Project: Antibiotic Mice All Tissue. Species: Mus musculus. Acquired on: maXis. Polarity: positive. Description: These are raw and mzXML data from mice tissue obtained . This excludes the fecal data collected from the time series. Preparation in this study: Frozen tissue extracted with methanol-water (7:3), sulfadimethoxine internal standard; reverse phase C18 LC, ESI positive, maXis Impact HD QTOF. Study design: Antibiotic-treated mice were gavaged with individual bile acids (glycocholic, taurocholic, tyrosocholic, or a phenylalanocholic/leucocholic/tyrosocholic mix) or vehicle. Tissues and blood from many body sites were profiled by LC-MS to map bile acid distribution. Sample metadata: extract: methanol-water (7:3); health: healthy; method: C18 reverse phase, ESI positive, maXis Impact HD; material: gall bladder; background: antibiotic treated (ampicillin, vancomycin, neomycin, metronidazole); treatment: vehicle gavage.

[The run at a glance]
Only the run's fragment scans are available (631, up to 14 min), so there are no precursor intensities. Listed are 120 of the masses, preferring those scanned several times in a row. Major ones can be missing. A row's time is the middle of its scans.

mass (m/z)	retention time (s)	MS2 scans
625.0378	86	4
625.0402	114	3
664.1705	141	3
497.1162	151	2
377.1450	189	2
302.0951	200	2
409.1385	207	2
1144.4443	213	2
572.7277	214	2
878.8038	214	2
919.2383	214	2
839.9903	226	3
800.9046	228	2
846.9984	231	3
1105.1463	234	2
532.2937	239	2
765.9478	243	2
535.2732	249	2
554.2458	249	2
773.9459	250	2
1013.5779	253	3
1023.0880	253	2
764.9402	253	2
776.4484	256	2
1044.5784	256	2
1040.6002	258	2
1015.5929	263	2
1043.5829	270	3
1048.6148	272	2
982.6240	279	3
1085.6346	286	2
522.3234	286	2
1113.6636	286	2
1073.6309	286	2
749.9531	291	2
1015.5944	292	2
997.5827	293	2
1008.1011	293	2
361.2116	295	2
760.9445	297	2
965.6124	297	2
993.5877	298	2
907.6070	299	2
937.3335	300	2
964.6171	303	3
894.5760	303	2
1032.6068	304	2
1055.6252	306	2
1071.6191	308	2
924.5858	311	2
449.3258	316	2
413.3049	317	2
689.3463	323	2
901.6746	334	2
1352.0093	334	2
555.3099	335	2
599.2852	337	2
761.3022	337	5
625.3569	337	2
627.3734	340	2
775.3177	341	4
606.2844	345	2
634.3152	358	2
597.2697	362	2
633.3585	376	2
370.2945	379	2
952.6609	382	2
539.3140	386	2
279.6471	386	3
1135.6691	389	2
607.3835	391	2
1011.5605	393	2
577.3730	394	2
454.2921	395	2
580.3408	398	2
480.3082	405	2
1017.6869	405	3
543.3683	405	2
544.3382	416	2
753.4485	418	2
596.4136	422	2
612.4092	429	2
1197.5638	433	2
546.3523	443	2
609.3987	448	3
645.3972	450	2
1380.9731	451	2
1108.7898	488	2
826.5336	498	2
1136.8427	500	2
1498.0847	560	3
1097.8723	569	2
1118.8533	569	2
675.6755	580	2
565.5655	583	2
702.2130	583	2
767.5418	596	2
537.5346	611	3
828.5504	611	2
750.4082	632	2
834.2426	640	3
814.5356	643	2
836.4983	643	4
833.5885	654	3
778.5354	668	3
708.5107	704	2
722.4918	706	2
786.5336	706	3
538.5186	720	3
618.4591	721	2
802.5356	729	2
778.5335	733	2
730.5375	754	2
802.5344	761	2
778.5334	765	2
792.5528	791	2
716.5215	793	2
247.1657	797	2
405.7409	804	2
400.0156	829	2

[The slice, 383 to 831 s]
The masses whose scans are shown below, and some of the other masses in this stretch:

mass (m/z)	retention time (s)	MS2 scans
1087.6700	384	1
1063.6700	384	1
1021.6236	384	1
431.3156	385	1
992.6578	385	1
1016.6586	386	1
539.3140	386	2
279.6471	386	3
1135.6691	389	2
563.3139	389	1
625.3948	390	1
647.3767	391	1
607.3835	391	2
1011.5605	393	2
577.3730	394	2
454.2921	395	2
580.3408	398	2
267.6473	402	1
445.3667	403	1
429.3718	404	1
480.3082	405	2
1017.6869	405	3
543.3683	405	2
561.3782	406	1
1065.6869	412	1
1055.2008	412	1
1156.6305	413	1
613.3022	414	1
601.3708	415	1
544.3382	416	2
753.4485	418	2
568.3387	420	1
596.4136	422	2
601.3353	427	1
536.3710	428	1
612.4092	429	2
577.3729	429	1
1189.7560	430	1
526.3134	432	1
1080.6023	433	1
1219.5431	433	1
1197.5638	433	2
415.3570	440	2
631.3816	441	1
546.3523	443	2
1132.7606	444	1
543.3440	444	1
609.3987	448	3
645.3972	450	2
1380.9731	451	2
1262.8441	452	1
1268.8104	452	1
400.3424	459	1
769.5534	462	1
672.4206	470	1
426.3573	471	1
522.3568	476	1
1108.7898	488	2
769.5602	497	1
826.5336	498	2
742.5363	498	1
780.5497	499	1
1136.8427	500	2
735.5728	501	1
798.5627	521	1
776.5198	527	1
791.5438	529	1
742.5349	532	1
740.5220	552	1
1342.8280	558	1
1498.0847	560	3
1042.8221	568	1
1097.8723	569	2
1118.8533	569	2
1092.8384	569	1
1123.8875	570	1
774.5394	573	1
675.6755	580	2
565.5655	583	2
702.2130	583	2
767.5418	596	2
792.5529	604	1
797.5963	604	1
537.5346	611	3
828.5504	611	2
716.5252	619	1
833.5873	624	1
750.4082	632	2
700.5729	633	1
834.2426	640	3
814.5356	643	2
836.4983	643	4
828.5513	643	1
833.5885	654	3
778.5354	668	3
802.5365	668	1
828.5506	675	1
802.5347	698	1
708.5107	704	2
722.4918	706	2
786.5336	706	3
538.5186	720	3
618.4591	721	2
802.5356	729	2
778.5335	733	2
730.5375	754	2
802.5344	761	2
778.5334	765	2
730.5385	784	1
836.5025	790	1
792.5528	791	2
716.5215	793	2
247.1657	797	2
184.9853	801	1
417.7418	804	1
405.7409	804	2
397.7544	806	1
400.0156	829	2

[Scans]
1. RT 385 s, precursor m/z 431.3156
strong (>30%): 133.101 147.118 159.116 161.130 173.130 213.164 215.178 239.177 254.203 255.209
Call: Composition C27H43O4+; not identified further. Confidence 1.00.
Peak formulas, by exact mass: 133.101: C10H13+; 159.116: C12H15+; 215.178: C16H23+; 239.177: C18H23+; 254.203: C19H26+•; 255.209: C19H27+

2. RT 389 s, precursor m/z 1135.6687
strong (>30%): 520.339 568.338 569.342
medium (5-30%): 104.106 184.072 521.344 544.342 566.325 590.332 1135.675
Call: Composition C60H101N2O14P2+; not identified further. Much of the strong signal is not assigned to this ion.

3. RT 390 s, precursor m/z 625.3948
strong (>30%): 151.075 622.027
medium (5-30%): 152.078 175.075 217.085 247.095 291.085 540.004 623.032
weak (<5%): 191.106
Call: Ion C34H57O10+, likely [M+H]+ of C34H56O10; structure open. Confidence 0.91. Likely class: Prenol lipids.
Peak formulas, by exact mass: 151.075: C9H11O2+; 175.075: C11H11O2+; 191.106: C12H15O2+; 217.085: C13H13O3+; 247.095: C14H15O4+; 291.085: C15H15O6+

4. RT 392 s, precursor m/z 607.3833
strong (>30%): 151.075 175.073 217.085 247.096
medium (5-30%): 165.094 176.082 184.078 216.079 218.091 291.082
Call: Comes out with scan 3, and the two masses fit one molecule, C34H56O10, as [M+H]+ there and [M+H-H2O]+ here. That would make the ion C34H55O9+.
Peak formulas, by exact mass: 151.075: C9H11O2+; 217.085: C13H13O3+; 247.096: C14H15O4+

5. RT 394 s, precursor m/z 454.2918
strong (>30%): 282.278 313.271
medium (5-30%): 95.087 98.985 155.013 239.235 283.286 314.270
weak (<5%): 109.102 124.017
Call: Fragments are those of a lysophosphatidylethanolamine. Mass fits LPE 16:0, C21H44NO7P, as [M+H]+.
Peak formulas, by exact mass: 98.985: H4O4P+; 282.278: C18H36NO+; 313.271: C19H37O3+

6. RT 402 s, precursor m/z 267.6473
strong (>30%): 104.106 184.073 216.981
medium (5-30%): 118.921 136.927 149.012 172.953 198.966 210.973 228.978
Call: Unassigned.

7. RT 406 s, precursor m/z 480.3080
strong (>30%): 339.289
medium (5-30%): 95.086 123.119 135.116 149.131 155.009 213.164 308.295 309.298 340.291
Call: LPE 18:1, C23H46NO7P, [M+H]+; lysophosphatidylethanolamine by its class-specific fragments. Double-bond position and branching are not determined.
Peak formulas, by exact mass: 95.086: C7H11+; 135.116: C10H15+; 149.131: C11H17+; 155.009: C3H8O5P+; 213.164: C16H21+; 339.289: C21H39O3+

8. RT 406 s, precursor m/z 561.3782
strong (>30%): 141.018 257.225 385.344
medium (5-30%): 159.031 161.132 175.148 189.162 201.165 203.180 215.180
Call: Ion formula probably C33H53O7+. Another ion of the same compound would help confirm this. Confidence 0.66.
Peak formulas, by exact mass: 141.018: C6H5O4+; 161.132: C12H17+; 175.148: C13H19+; 189.162: C14H21+; 257.225: C19H29+; 385.344: C27H45O+

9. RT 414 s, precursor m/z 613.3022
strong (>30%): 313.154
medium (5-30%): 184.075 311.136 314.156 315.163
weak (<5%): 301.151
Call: Composition C35H41N4O6+; not identified further. Confidence 0.94. Likely class: Tetrapyrroles and derivatives.
Peak formulas, by exact mass: 184.075: C12H10NO+; 311.136: C15H21NO6+•; 313.154: C18H21N2O3+

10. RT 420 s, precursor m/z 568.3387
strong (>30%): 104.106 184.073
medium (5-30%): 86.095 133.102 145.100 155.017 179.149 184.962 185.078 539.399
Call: lysophosphatidylcholine; LPC 22:6; C30H50NO7P; [M+H]+. Double-bond position and branching are not determined.
Peak formulas, by exact mass: 86.095: C5H12N+; 104.106: C5H14NO+; 133.102: C10H13+; 145.100: C11H13+; 184.073: C5H15NO4P+

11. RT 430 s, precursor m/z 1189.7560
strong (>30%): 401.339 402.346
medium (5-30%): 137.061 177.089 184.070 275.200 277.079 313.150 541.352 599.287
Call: Ion formula probably C66H109O18+. Another ion of the same compound would help confirm this. Confidence 0.67.
Peak formulas, by exact mass: 177.089: C11H13O2+; 275.200: C18H27O2+; 401.339: C27H45O2+; 402.346: C27H46O2+•

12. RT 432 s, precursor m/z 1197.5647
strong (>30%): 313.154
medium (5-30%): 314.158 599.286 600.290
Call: Ion C68H77N8O12+, likely [2M+H]+ of C34H38N4O6; structure open. Confidence 0.91. Likely class: Tetrapyrroles and derivatives. Another ion of the same compound would help confirm this.
Peak formulas, by exact mass: 313.154: C18H21N2O3+

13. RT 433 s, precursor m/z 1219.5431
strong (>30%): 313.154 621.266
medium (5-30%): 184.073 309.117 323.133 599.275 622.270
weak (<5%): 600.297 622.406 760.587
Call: Elutes with scan 12, and the two masses fit one molecule, C34H38N4O6, as [2M+H]+ there and [2M+Na]+ here. The ion is then C68H76N8NaO12+.

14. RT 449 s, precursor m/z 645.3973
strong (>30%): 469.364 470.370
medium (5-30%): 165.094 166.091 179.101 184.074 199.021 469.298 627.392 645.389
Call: Ion C35H58NaO9+, likely [M+Na]+ of C35H58O9; structure open. Confidence 0.94.
Peak formulas, by exact mass: 469.364: C29H50NaO3+; 645.389: C35H58NaO9+ precursor

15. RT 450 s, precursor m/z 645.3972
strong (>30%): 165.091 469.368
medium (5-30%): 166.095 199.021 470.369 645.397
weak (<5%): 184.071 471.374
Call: Ion C35H58NaO9+, likely [M+Na]+ of C35H58O9; structure open.

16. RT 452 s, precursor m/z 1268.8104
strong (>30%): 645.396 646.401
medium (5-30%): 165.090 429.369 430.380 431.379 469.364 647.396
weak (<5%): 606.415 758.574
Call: Ion formula probably C70H116NaO18+. The selected precursor is its M+1 isotope peak.

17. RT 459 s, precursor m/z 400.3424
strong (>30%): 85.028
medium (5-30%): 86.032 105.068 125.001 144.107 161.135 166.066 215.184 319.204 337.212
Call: Composition C23H46NO4+; not identified further. Confidence 0.98. Likely class: Fatty Acyls.
Peak formulas, by exact mass: 85.028: C4H5O2+

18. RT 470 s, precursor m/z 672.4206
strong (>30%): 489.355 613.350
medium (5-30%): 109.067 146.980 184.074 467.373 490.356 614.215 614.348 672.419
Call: Lipid PC 25:1;O (C33H64NO9P, [M+Na]+); chains and positions are not fixed. Confidence 0.94.
Peak formulas, by exact mass: 146.980: C2H5NaO4P+; 489.355: C30H49O5+; 672.419: C33H64NNaO9P+ precursor

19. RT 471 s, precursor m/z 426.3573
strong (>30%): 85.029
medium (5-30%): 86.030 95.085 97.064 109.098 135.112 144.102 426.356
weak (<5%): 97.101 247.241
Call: Composition C25H48NO4+; not identified further. Confidence 1.00. Likely class: Fatty Acyls.
Peak formulas, by exact mass: 85.029: C4H5O2+; 95.085: C7H11+; 97.064: C6H9O+; 97.101: C7H13+; 144.102: C7H14NO2+; 247.241: C18H31+; 426.356: C25H48NO4+ precursor

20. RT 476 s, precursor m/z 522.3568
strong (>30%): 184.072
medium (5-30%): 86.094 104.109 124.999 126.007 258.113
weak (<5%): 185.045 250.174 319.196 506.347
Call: Composition C26H53NO7P+; not identified further. Confidence 1.00. Likely class: Glycerophospholipids.
Peak formulas, by exact mass: 124.999: C2H6O4P+; 184.072: C5H15NO4P+

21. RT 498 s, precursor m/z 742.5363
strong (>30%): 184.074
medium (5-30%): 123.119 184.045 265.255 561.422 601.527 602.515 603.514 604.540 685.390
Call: Ion C41H77NO8P+, likely [M+H]+ of C41H76NO8P; structure open. Confidence 0.85. Likely class: Glycerophospholipids.
Peak formulas, by exact mass: 601.527: C36H74O4P+

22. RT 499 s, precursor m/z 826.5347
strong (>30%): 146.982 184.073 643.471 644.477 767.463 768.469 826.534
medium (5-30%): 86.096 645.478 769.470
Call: Ion formula probably C46H78NNaO8P+. Another ion of the same compound would help confirm this. Confidence 0.61.
Peak formulas, by exact mass: 86.096: C5H12N+; 146.982: C4H4O4P+; 643.471: C43H63O4+; 768.469: C43H70NaO8P+•; 826.534: C46H78NNaO8P+ precursor

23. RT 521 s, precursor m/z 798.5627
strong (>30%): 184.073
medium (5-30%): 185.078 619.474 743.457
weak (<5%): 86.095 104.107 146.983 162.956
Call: Ion C44H81NO9P+, likely [M+H]+ of C44H80NO9P; structure open. Confidence 0.92. Likely class: Glycerophospholipids.
Peak formulas, by exact mass: 184.073: C5H15NO4P+

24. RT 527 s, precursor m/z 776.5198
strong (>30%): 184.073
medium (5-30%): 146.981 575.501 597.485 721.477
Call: Tentatively the lipid PC 36:7 (C44H74NO8P, [M+H]+). Confidence 0.59.
Peak formulas, by exact mass: 184.073: C5H15NO4P+; 575.501: C37H67O4+; 721.477: C41H70O8P+ loss of C3H5N

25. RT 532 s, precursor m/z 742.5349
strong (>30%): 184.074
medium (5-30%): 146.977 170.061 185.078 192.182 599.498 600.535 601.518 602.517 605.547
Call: Composition C41H77NO8P+; not identified further. Confidence 0.99. Likely class: Glycerophospholipids.
Peak formulas, by exact mass: 599.498: C39H67O4+; 601.518: C39H69O4+; 605.547: C39H73O4+

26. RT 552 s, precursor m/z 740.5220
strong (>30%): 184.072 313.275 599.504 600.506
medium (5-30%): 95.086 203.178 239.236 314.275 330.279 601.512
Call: Composition C41H75NO8P+; not identified further. Confidence 1.00. Likely class: Glycerophospholipids.
Peak formulas, by exact mass: 95.086: C7H11+; 184.072: C5H15NO4P+; 203.178: C15H23+; 239.236: C16H31O+; 313.275: C22H35N+•

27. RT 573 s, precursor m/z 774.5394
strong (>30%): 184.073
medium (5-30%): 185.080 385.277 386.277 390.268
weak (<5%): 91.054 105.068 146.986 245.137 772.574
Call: Ion formula probably C45H77NO7P+.
Peak formulas, by exact mass: 184.073: C5H15NO4P+; 185.080: C9H13O4+

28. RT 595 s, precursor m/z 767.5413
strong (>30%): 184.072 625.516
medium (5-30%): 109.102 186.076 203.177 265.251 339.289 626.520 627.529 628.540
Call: Composition C43H77NO8P+; not identified further. Confidence 0.95. Likely class: Glycerophospholipids. The selected precursor is its M+1 isotope peak.

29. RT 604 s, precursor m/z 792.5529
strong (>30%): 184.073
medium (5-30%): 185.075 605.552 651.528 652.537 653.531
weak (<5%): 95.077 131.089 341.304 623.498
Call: Composition C45H79NO8P+; not identified further. Confidence 0.97. Likely class: Glycerophospholipids.
Peak formulas, by exact mass: 184.073: C5H15NO4P+

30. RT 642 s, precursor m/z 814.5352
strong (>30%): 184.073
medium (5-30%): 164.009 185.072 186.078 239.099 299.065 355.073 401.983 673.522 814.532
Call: Composition C45H78NNaO8P+; not identified further. Confidence 0.91. Likely class: Glycerophospholipids. Another ion of the same compound would help confirm this.
Peak formulas, by exact mass: 184.073: C5H15NO4P+; 814.532: C45H78NNaO8P+ precursor

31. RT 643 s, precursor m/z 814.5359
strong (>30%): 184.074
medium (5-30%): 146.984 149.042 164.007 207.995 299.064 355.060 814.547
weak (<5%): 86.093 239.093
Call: Composition C45H78NNaO8P+; not identified further. Confidence 0.92. Likely class: Glycerophospholipids. Another ion of the same compound would help confirm this.
Peak formulas, by exact mass: 146.984: C4H4O4P+; 164.007: C2H8NNaO4P+; 299.064: C11H17NaO6P+

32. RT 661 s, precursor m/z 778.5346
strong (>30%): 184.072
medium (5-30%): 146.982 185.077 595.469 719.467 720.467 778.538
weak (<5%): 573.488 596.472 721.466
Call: Lipid PC 36:6 (C44H76NO8P, [M+H]+); chains and positions are not fixed. Confidence 0.99.
Peak formulas, by exact mass: 184.072: C5H15NO4P+; 778.538: C44H77NO8P+ precursor

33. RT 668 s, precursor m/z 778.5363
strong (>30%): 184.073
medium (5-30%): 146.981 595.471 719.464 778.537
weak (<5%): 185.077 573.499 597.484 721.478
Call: Lipid PC 36:6 (C44H76NO8P, [M+H]+); chains and positions are not fixed. Confidence 0.98.
Peak formulas, by exact mass: 184.073: C5H15NO4P+; 719.464: C41H68O8P+ loss of C3H9N; 721.478: C41H70O8P+ loss of C3H7N; 778.537: C44H77NO8P+ precursor

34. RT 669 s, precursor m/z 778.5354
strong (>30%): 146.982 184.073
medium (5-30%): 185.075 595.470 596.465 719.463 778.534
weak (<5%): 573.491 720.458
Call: Lipid PC 36:6 (C44H76NO8P, [M+H]+); chains and positions are not fixed. Confidence 0.99.
Peak formulas, by exact mass: 184.073: C5H15NO4P+; 595.470: C39H63O4+; 596.465: C38H62NO4+; 719.463: C41H68O8P+ loss of C3H9N; 778.534: C44H77NO8P+ precursor

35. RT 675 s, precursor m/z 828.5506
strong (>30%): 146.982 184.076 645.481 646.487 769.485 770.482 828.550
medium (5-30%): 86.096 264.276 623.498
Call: Composition C46H80NNaO8P+; not identified further. Confidence 0.98. Likely class: Glycerophospholipids.
Peak formulas, by exact mass: 86.096: C5H12N+; 770.482: C43H72NaO8P+•; 828.550: C46H80NNaO8P+ precursor

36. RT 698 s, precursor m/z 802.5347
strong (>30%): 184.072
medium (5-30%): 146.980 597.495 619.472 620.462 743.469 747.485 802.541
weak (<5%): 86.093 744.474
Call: Composition C44H78NNaO8P+; not identified further. Confidence 0.91. Likely class: Glycerophospholipids.
Peak formulas, by exact mass: 146.980: C2H5NaO4P+; 597.495: C34H71NaO4P+; 802.541: C44H78NNaO8P+ precursor

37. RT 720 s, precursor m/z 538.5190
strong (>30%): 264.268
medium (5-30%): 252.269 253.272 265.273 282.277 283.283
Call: Level 3: Cer 18:1;O2/16:0 | C34H67NO3 | [M+H]+. Double-bond positions are not determined.
Peak formulas, by exact mass: 264.268: C18H34N+; 282.277: C18H36NO+

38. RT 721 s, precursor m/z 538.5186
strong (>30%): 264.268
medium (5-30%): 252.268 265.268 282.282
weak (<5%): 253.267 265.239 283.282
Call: Lipid Cer 18:1;O2/16:0 (C34H67NO3, [M+H]+), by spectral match.
Peak formulas, by exact mass: 252.268: C17H34N+; 264.268: C18H34N+

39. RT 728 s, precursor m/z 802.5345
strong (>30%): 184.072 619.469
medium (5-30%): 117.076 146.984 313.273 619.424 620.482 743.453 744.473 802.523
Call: Likely the lipid PC 38:8 (C46H76NO8P, [M+H]+). Confidence 0.73.
Peak formulas, by exact mass: 146.984: C4H4O4P+; 184.072: C5H15NO4P+; 313.273: C19H37O3+; 620.482: C44H62NO+

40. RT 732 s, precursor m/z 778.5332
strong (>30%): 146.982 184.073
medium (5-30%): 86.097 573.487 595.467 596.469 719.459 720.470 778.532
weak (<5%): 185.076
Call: Lipid PC 36:6 (C44H76NO8P, [M+H]+); chains and positions are not fixed. Confidence 0.98.
Peak formulas, by exact mass: 86.097: C5H12N+; 184.073: C5H15NO4P+; 719.459: C41H68O8P+ loss of C3H9N; 778.532: C44H77NO8P+ precursor

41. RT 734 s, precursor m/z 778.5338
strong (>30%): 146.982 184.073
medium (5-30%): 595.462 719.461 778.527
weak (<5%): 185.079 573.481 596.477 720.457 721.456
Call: Lipid PC 36:6 (C44H76NO8P, [M+H]+); chains and positions are not fixed. Confidence 0.98.
Peak formulas, by exact mass: 184.073: C5H15NO4P+; 719.461: C41H68O8P+ loss of C3H9N; 720.457: C40H67NO8P+ loss of C4H10; 778.527: C44H77NO8P+ precursor

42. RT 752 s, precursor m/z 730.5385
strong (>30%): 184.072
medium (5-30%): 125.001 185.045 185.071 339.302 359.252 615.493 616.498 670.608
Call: Fragments are those of a phosphatidylcholine. Mass fits PC 32:2, C40H76NO8P, as [M+H]+.
Peak formulas, by exact mass: 184.072: C5H15NO4P+; 339.302: C25H39+; 615.493: C39H67O5+

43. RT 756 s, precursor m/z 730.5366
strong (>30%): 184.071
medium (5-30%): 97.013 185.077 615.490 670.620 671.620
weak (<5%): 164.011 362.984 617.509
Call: [M+H]+ of PC 32:2, C40H76NO8P (rule-based lipid annotation). Only the total of carbons and double bonds is known.
Peak formulas, by exact mass: 617.509: C39H69O5+

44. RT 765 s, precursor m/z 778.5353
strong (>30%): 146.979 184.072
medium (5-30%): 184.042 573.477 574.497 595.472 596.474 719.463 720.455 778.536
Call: Lipid PC 36:6 (C44H76NO8P, [M+H]+); chains and positions are not fixed. Confidence 0.96.
Peak formulas, by exact mass: 184.072: C5H15NO4P+; 574.497: C40H64NO+; 595.472: C42H61NO+•; 719.463: C41H68O8P+ loss of C3H9N; 720.455: C40H67NO8P+ loss of C4H10; 778.536: C44H77NO8P+ precursor

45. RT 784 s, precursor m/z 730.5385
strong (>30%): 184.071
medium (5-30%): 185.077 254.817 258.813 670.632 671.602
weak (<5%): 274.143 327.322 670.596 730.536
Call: Lipid: PC 32:2 (C40H76NO8P, [M+H]+).
Peak formulas, by exact mass: 184.071: C5H15NO4P+; 274.143: C16H20NO3+; 730.536: C40H77NO8P+ precursor

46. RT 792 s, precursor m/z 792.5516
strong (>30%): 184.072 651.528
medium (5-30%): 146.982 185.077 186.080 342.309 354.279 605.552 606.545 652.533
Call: Composition C45H79NO8P+; not identified further. Confidence 0.97. Likely class: Glycerophospholipids.
Peak formulas, by exact mass: 184.072: C5H15NO4P+; 605.552: C42H71NO+•

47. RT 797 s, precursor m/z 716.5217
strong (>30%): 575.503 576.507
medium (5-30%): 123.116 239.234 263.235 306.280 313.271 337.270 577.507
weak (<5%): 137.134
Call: Level 3: PE 34:2 | C39H74NO8P | [M+H]+. Only the total of carbons and double bonds is known.
Peak formulas, by exact mass: 123.116: C9H15+; 263.235: C18H31O+; 575.503: C37H67O4+

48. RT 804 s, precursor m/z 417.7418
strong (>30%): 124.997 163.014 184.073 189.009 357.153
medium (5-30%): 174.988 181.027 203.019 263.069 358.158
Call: Unassigned.

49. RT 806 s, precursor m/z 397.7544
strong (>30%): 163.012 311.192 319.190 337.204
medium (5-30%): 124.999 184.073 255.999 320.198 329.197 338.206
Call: Unknown.

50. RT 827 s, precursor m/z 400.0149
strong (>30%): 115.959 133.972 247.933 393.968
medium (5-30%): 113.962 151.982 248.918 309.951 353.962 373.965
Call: Reads as inorganic or metal-containing ion. Confidence 0.65.

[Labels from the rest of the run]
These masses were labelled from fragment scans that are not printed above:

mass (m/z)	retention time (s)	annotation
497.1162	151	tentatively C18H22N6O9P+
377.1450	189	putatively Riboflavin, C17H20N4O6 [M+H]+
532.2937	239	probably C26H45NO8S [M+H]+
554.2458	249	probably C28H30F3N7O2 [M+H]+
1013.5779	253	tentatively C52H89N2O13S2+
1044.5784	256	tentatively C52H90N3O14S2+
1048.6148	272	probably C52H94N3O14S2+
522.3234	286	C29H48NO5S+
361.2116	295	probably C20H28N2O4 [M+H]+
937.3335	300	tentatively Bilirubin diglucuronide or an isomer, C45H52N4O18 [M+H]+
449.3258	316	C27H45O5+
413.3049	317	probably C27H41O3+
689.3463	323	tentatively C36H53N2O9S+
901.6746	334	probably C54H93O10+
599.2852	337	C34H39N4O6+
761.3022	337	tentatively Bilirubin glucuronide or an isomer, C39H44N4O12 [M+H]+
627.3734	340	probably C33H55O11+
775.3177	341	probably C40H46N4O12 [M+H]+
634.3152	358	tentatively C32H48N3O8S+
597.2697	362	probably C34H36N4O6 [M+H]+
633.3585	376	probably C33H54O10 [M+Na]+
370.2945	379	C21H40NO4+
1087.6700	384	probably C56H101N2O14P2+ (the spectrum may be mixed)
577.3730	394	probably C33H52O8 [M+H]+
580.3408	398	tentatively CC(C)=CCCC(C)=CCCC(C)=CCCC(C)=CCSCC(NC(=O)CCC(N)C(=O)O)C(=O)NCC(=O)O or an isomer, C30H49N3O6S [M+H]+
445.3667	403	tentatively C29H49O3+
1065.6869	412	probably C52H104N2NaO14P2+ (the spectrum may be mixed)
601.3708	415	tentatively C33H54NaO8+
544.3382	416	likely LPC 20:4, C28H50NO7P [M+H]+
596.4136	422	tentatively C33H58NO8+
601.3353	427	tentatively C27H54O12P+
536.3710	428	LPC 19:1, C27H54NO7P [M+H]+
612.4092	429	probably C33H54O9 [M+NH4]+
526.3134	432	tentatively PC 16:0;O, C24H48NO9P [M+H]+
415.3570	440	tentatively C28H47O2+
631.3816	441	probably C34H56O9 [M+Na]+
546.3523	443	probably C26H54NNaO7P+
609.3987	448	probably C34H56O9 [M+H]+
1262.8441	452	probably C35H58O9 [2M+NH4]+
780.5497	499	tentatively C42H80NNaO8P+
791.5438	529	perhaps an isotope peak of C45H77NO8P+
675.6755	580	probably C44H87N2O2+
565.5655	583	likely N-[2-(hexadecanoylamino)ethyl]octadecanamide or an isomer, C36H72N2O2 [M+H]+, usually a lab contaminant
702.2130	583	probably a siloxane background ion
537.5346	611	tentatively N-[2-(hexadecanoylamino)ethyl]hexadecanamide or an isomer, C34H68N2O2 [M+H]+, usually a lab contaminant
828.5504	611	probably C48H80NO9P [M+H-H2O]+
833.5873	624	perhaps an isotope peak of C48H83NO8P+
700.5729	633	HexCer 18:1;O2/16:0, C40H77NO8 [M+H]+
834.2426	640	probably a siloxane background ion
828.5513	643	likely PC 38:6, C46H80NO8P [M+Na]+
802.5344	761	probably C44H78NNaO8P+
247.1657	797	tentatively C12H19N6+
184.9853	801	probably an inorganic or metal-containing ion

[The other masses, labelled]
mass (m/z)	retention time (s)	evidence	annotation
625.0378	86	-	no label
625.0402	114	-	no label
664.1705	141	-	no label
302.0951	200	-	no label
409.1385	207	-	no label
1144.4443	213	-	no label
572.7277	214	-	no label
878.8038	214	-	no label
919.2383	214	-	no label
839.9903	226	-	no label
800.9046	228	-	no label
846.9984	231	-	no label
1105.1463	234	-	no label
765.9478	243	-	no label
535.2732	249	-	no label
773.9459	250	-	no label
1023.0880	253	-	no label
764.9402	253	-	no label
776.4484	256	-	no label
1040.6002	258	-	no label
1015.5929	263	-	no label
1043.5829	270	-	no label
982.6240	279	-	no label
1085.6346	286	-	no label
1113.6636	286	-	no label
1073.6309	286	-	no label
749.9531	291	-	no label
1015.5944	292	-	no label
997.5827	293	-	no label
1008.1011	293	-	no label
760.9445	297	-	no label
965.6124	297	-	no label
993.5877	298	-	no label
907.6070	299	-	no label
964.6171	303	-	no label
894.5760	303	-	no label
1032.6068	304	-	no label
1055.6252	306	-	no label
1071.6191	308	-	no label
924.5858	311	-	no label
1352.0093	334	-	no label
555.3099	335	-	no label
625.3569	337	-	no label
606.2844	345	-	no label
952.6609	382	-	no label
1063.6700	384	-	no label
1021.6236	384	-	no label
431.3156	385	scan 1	C27H43O4+
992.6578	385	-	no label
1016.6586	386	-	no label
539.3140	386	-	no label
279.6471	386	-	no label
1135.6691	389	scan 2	probably C60H101N2O14P2+ (the spectrum may be mixed)
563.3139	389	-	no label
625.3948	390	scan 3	probably C34H56O10 [M+H]+
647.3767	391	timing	probably [M+Na]+ of the molecule that gives 625.3948 (C34H56O10)
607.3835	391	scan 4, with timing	probably [M+H-H2O]+ of the molecule that gives 625.3948 (C34H56O10)
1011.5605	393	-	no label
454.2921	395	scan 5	LPE 16:0, C21H44NO7P [M+H]+
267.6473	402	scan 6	no label
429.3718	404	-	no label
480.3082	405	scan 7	LPE 18:1, C23H46NO7P [M+H]+
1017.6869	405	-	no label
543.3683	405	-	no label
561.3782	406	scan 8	tentatively C33H53O7+
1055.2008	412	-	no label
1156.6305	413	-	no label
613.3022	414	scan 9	C35H41N4O6+
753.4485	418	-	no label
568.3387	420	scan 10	LPC 22:6, C30H50NO7P [M+H]+
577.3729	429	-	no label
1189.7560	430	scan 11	tentatively C66H109O18+
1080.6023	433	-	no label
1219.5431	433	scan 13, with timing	probably [2M+Na]+ of the molecule that gives 1197.5638 (C34H38N4O6)
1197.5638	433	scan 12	probably C34H38N4O6 [2M+H]+
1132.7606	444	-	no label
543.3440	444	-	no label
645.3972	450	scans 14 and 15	probably C35H58O9 [M+Na]+
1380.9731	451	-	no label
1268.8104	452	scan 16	perhaps an isotope peak of C70H116NaO18+
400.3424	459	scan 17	C23H46NO4+
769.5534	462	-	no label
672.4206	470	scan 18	PC 25:1;O, C33H64NO9P [M+Na]+
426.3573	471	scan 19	C25H48NO4+
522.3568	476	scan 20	C26H53NO7P+
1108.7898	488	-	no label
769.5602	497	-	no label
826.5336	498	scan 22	tentatively C46H78NNaO8P+
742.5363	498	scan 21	probably C41H76NO8P [M+H]+
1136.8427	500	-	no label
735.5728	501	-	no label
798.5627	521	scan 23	probably C44H80NO9P [M+H]+
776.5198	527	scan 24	tentatively PC 36:7, C44H74NO8P [M+H]+
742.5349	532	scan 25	C41H77NO8P+
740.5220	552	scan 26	C41H75NO8P+
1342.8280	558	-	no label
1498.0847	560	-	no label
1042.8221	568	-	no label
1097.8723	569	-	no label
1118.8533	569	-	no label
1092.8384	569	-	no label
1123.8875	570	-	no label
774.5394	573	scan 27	tentatively C45H77NO7P+
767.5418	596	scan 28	perhaps an isotope peak of C43H77NO8P+
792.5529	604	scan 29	C45H79NO8P+
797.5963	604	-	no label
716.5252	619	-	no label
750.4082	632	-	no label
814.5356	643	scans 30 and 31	probably C45H78NNaO8P+
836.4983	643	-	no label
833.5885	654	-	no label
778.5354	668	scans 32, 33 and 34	PC 36:6, C44H76NO8P [M+H]+
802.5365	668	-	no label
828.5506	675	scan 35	C46H80NNaO8P+
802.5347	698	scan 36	C44H78NNaO8P+
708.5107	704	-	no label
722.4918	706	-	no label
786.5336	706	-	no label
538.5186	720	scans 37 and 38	Cer 18:1;O2/16:0, C34H67NO3 [M+H]+
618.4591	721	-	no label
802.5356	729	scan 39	likely PC 38:8, C46H76NO8P [M+H]+
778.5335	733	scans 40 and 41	PC 36:6, C44H76NO8P [M+H]+
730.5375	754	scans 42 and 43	PC 32:2, C40H76NO8P [M+H]+
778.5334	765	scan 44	PC 36:6, C44H76NO8P [M+H]+
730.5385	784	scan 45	PC 32:2, C40H76NO8P [M+H]+
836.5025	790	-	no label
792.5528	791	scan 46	C45H79NO8P+
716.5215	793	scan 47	PE 34:2, C39H74NO8P [M+H]+
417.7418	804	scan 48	no label
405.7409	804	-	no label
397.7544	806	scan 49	no label
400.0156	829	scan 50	probably an inorganic or metal-containing ion

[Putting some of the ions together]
- At 390 s, 3 masses probably come from one molecule, C34H56O10: 625.3948 [M+H]+, 647.3767 [M+Na]+ and 607.3835 [M+H-H2O]+.
- At 433 s, 2 masses probably come from one molecule, C34H38N4O6: 1197.5638 [2M+H]+ and 1219.5431 [2M+Na]+.